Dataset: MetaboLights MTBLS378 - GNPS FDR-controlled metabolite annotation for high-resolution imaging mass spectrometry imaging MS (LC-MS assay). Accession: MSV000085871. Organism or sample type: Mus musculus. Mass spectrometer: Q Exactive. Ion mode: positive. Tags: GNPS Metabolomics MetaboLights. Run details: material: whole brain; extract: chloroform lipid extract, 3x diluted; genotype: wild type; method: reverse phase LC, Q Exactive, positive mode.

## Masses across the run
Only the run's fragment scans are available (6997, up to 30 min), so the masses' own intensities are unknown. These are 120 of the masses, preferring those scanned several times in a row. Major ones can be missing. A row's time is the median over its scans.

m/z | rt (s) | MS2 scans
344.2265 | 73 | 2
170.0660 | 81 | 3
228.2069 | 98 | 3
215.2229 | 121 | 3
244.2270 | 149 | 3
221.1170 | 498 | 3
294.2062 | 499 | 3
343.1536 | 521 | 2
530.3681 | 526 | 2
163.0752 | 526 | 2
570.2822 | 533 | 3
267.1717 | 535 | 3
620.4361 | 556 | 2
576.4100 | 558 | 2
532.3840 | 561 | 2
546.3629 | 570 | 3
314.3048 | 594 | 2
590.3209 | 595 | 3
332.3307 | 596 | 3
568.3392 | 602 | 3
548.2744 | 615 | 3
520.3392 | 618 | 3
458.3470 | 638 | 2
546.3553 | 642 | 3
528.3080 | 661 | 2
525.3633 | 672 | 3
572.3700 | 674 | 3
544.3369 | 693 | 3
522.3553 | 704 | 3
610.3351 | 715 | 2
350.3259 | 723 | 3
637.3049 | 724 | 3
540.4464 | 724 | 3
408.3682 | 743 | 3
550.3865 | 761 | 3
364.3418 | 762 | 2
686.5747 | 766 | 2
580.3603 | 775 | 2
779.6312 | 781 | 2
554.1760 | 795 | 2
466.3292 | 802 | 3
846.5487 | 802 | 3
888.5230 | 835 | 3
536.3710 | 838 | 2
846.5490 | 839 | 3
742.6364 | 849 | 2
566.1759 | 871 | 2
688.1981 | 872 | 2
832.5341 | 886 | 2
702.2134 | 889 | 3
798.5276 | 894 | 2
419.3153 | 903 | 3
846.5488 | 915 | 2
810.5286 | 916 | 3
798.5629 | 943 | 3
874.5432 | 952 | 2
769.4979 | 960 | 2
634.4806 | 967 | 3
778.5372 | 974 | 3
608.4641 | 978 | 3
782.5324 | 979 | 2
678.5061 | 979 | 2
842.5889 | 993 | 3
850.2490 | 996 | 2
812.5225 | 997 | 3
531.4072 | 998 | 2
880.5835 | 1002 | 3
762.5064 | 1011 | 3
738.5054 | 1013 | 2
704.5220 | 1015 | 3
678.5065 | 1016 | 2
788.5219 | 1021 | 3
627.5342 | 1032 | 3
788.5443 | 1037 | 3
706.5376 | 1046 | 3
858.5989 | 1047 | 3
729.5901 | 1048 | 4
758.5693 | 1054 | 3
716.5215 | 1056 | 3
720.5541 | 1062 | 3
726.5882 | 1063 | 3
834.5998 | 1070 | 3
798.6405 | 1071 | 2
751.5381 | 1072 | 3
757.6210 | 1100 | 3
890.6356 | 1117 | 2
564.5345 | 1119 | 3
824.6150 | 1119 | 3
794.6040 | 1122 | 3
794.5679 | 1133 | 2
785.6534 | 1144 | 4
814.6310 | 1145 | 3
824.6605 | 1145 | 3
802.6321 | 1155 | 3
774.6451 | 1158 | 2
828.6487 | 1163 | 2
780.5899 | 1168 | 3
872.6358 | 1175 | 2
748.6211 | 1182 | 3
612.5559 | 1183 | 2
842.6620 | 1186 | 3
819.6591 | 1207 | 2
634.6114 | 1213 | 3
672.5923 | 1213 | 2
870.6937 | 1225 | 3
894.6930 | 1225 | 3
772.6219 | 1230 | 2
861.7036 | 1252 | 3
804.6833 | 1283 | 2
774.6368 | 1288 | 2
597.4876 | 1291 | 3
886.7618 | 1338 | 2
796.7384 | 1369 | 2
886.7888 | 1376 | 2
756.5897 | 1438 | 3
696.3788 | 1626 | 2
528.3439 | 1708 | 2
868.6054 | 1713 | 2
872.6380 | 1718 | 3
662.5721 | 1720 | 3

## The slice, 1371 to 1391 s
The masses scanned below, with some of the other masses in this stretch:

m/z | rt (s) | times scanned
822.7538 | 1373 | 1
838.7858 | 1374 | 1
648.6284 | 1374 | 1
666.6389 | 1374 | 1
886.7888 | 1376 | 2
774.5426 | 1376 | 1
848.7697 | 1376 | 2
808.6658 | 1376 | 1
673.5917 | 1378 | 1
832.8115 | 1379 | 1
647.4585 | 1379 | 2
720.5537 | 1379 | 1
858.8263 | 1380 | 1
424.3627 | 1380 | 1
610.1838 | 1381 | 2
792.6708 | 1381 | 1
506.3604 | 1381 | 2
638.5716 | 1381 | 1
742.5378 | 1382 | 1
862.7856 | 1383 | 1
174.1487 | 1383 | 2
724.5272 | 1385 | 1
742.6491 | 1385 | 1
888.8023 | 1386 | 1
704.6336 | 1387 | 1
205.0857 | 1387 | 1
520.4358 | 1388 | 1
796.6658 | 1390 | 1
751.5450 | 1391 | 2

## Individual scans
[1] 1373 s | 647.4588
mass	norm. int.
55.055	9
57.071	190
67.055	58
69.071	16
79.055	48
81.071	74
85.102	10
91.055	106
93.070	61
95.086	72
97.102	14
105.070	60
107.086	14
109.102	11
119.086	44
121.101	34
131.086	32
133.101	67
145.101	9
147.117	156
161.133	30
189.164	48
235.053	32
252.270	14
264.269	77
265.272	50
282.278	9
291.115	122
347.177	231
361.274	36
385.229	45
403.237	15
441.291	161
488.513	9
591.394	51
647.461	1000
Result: Ion C42H64O3P+, likely [M+H]+ of C42H63O3P; structure open.
Peak formulas, by exact mass:
55.055 C4H7+
57.071 C4H9+
67.055 C5H7+
69.071 C5H9+
79.055 C6H7+
81.071 C6H9+
85.102 C6H13+
91.055 C7H7+
93.070 C7H9+
95.086 C7H11+
97.102 C7H13+
105.070 C8H9+
107.086 C8H11+
109.102 C8H13+
119.086 C9H11+
121.101 C9H13+
131.086 C10H11+
133.101 C10H13+
147.117 C11H15+
161.133 C12H17+
189.164 C14H21+
235.053 C12H12O3P+
291.115 C16H20O3P+
647.461 precursor

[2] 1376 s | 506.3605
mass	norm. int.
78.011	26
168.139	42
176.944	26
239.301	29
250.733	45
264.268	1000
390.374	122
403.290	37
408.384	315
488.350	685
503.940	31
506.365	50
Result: Composition C26H53NO6P+; not identified further.

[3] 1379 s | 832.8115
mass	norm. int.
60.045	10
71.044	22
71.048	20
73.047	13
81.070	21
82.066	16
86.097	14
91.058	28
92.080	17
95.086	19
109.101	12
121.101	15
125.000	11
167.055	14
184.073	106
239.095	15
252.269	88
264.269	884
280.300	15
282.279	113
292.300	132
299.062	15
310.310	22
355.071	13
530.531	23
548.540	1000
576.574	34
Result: Tentatively CCCCCCCCCCCCCC=CC(O)C(COC(=O)CCCCCCCCCCCCCCCCC)NC(=O)CCCCCCCCCCCCCCCCC or a related isomer (C54H105NO4, [M+H]+). Likely class: Fatty Acyls.
Peak formulas, by exact mass:
252.269 C17H34N+
264.269 C18H34N+
282.279 C18H36NO+
548.540 C36H70NO2+

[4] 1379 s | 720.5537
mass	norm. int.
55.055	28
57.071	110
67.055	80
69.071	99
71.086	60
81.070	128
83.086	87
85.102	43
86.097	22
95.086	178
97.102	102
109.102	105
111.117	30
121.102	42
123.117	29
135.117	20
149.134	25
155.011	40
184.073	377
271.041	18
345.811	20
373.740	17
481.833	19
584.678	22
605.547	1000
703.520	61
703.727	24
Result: Composition C39H79NO8P+; not identified further.
Peak formulas, by exact mass:
57.071 C4H9+
67.055 C5H7+
69.071 C5H9+
71.086 C5H11+
81.070 C6H9+
83.086 C6H11+
85.102 C6H13+
95.086 C7H11+
97.102 C7H13+
109.102 C8H13+
121.102 C9H13+

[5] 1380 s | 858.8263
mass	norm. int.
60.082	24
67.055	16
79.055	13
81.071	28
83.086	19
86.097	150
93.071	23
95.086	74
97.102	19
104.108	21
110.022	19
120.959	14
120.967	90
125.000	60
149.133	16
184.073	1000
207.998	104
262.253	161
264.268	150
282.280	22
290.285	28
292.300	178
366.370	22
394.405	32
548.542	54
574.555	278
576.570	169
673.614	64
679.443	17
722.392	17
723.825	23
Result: Small ions: 95.086 C7H11+, 86.097 C5H12N+.

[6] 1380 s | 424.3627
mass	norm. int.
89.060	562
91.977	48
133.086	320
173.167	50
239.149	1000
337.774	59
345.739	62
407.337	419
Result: [M+NH4]+ of C22H46O6; probably Laureth-5, CCCCCCCCCCCCOCCOCCOCCOCCOCCO or a near isomer. Likely class: Organooxygen compounds.
Candidates for C22H46O6 [M+NH4]+, with the chance of each:
Laureth-5, CCCCCCCCCCCCOCCOCCOCCOCCOCCO 0.23
CCCCCCCCCCC(C)OCCOCCOCCOCCOCCO 0.17
CCCCCCCCCC(CC)OCCOCCOCCOCCOCCO 0.09
CCCCCCCC(CCCC)OCCOCCOCCOCCOCCO 0.04
other 0.47
Peak formulas, by exact mass:
239.149 C10H23O6+ loss of C12H27N
407.337 C22H47O6+ loss of NH3

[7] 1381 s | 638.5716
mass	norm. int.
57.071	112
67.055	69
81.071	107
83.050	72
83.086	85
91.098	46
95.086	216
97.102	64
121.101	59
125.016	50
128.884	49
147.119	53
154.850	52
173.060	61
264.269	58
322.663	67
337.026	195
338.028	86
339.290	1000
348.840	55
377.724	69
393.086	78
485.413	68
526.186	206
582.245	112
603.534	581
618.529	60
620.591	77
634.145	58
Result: Lipid: DG 18:1_18:1 (C39H72O5, [M+NH4]+). Double-bond positions are not determined.
Peak formulas, by exact mass:
57.071 C4H9+
67.055 C5H7+
81.071 C6H9+
83.050 C5H7O+
83.086 C6H11+
95.086 C7H11+
97.102 C7H13+
121.101 C9H13+
173.060 C11H9O2+
264.269 C18H34N+
339.290 C21H39O3+

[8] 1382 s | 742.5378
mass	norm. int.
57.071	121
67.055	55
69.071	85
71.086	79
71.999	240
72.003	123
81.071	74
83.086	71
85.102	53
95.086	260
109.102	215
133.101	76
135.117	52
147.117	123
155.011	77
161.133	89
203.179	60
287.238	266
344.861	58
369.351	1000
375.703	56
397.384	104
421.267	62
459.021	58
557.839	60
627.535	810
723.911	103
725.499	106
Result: Best ion formula, uncertain: C41H77NO8P+.
Peak formulas, by exact mass:
57.071 C4H9+
67.055 C5H7+
69.071 C5H9+
71.086 C5H11+
81.071 C6H9+
83.086 C6H11+
85.102 C6H13+
95.086 C7H11+
109.102 C8H13+
133.101 C10H13+
135.117 C10H15+
147.117 C11H15+
155.011 C3H8O5P+
161.133 C12H17+
203.179 C15H23+
287.238 C20H31O+
397.384 C29H49+

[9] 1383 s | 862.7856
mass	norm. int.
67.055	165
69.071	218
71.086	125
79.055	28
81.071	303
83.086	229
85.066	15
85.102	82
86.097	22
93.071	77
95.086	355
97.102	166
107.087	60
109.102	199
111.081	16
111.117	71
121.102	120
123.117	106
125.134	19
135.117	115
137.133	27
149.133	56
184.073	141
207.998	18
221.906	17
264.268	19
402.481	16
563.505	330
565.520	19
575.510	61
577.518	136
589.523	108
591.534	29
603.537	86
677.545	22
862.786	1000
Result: Lipid: TG 51:2 (C54H100O6, [M+NH4]+). Only the total of carbons and double bonds is known.
Peak formulas, by exact mass:
67.055 C5H7+
69.071 C5H9+
71.086 C5H11+
79.055 C6H7+
81.071 C6H9+
83.086 C6H11+
85.066 C5H9O+
85.102 C6H13+
93.071 C7H9+
95.086 C7H11+
97.102 C7H13+
107.087 C8H11+
109.102 C8H13+
111.081 C7H11O+
111.117 C8H15+
121.102 C9H13+
123.117 C9H15+
125.134 C9H17+
135.117 C10H15+
137.133 C10H17+
149.133 C11H17+
563.505 C36H67O4+
565.520 C36H69O4+
589.523 C38H69O4+
603.537 C39H71O4+
862.786 precursor

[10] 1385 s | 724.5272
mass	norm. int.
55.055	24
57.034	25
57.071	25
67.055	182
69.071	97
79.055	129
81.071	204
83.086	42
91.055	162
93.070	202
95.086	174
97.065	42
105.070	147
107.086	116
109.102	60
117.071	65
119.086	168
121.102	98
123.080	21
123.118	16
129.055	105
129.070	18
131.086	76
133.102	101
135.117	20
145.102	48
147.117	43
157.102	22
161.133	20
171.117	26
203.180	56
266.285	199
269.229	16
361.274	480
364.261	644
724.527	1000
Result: Composition C41H75NO7P+; not identified further. Likely class: Glycerophospholipids.
Peak formulas, by exact mass:
67.055 C5H7+
69.071 C5H9+
79.055 C6H7+
81.071 C6H9+
83.086 C6H11+
91.055 C7H7+
93.070 C7H9+
95.086 C7H11+
97.065 C6H9O+
105.070 C8H9+
107.086 C8H11+
109.102 C8H13+
117.071 C9H9+
119.086 C9H11+
121.102 C9H13+
129.055 C6H9O3+
131.086 C10H11+
133.102 C10H13+
145.102 C11H13+
147.117 C11H15+
171.117 C13H15+
203.180 C15H23+
266.285 C18H36N+
361.274 C23H37O3+
364.261 C18H39NO4P+
724.527 precursor

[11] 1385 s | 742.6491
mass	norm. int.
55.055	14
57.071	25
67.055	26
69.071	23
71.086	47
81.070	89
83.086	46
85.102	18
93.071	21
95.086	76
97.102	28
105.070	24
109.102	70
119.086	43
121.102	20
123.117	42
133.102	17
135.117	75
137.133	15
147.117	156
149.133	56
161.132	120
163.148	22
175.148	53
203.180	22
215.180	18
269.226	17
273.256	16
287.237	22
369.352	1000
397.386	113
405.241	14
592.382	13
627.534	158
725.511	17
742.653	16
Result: CE 24:6, C51H80O2, [M+NH4]+; cholesteryl ester by its class-specific fragments.
Peak formulas, by exact mass:
71.086 C5H11+
81.070 C6H9+
83.086 C6H11+
95.086 C7H11+
109.102 C8H13+
119.086 C9H11+
123.117 C9H15+
135.117 C10H15+
147.117 C11H15+
149.133 C11H17+
175.148 C13H19+
369.352 C27H45+
397.386 C29H49+
742.653 precursor

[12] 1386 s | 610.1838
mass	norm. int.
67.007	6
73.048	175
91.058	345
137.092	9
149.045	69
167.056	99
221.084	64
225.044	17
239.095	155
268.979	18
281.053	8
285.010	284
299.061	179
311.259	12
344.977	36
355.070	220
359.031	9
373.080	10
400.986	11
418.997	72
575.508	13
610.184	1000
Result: Reads as siloxane background ion.

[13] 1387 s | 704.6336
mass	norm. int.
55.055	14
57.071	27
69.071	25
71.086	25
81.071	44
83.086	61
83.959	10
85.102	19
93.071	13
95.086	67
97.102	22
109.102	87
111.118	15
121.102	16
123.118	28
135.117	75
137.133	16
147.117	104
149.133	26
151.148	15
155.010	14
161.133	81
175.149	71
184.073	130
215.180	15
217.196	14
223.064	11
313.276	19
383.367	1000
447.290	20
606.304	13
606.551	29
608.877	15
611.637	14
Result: Ion C48H82NO2+, likely [M+NH4]+ of C48H78O2; structure open.
Candidates for C48H78O2 [M+NH4]+, with the chance of each:
CCCCCC=CCC=CCC=CCCCCCCC(=O)OC1CCC2(C)C(=CCC3C2CCC2(C)C(C(C)C=CC(C)C(C)C)CCC32)C1 0.50
CCC=CCC=CCC=CCC=CCCCCCC(=O)OC1CCC2(C)C(=CCC3C2CCC2(C)C(C(C)CCC(CC)C(C)C)CCC32)C1 0.06
other 0.44
Peak formulas, by exact mass:
81.071 C6H9+
83.086 C6H11+
95.086 C7H11+
109.102 C8H13+
135.117 C10H15+
147.117 C11H15+
161.133 C12H17+
175.149 C13H19+
383.367 C28H47+

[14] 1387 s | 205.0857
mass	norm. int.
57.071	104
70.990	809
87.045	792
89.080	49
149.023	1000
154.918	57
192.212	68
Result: [M+H-H2O]+ of C12H14O4; probably Monobutyl phthalate, CCCCOC(=O)c1ccccc1C(=O)O or a near isomer.
Candidates for C12H14O4 [M+H-H2O]+, with the chance of each:
Monobutyl phthalate, CCCCOC(=O)c1ccccc1C(=O)O 0.35
other 0.65
Peak formulas, by exact mass:
57.071 C4H9+ loss of C8H4O3
87.045 C4H7O2+ loss of C8H6O
149.023 C8H5O3+ loss of C4H8

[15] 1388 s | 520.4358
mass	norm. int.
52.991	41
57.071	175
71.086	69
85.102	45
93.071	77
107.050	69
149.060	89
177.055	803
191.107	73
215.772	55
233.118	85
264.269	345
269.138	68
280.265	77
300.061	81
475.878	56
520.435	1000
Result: Composition C32H58NO4+; not identified further.
Peak formulas, by exact mass:
57.071 C4H9+
71.086 C5H11+
85.102 C6H13+
93.071 C7H9+
107.050 C7H7O+
149.060 C9H9O2+
177.055 C10H9O3+
191.107 C12H15O2+
233.118 C14H17O3+
264.269 C18H34N+
280.265 C18H34NO+
520.435 precursor

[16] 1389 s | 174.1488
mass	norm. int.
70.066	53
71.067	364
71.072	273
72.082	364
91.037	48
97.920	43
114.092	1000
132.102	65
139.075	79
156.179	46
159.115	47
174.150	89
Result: Best ion formula, uncertain: C9H20NO2+. This spectrum alone may not be enough to confirm it.
Candidates for C9H19NO2 [M+H]+, with the chance of each:
CC(=O)CC(C)NC(C)(C)CO (in silico) 0.10
other 0.90
Peak formulas, by exact mass:
70.066 C4H8N+ loss of C5H12O2
72.082 C4H10N+ loss of C5H10O2
114.092 C6H12NO+ loss of C3H8O
132.102 C6H14NO2+ loss of C3H6
174.150 precursor

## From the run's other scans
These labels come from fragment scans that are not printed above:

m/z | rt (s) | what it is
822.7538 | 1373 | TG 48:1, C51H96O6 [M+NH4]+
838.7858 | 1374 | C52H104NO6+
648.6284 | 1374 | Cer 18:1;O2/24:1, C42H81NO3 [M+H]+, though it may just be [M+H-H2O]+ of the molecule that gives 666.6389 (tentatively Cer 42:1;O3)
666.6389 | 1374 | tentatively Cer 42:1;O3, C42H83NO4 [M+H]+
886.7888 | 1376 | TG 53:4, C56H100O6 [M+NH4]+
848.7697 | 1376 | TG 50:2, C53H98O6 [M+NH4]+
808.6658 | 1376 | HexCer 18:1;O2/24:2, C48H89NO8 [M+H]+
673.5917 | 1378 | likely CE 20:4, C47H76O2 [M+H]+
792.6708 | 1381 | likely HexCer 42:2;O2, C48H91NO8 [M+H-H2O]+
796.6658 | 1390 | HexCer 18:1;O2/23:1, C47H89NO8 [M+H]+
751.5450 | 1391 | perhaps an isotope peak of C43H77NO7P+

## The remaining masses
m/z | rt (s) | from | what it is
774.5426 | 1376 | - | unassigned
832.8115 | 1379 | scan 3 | tentatively CCCCCCCCCCCCCC=CC(O)C(COC(=O)CCCCCCCCCCCCCCCCC)NC(=O)CCCCCCCCCCCCCCCCC or an isomer, C54H105NO4 [M+H]+
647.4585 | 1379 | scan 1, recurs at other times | probably C42H63O3P [M+H]+ (perhaps background, or a peak's tail)
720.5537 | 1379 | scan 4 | C39H79NO8P+
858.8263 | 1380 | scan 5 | unassigned
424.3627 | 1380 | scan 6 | likely Laureth-5 or an isomer, C22H46O6 [M+NH4]+, usually a lab contaminant
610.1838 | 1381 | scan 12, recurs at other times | probably a siloxane background ion (perhaps background, or a peak's tail)
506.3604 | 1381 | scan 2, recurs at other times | probably C26H53NO6P+ (perhaps background, or a peak's tail)
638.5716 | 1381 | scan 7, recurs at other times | DG 18:1_18:1, C39H72O5 [M+NH4]+ (perhaps background, or a peak's tail)
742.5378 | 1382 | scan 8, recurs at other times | tentatively C41H77NO8P+ (perhaps background, or a peak's tail)
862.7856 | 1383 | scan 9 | TG 51:2, C54H100O6 [M+NH4]+
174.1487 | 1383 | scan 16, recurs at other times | tentatively C9H20NO2+ (perhaps background, or a peak's tail)
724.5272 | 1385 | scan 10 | C41H75NO7P+
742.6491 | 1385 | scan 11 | CE 24:6, C51H80O2 [M+NH4]+
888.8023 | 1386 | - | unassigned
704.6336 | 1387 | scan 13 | probably C48H78O2 [M+NH4]+
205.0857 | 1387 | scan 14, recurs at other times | likely Monobutyl phthalate or an isomer, C12H14O4 [M+H-H2O]+, usually a lab contaminant (perhaps background, or a peak's tail)
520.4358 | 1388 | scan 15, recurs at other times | C32H58NO4+ (perhaps background, or a peak's tail)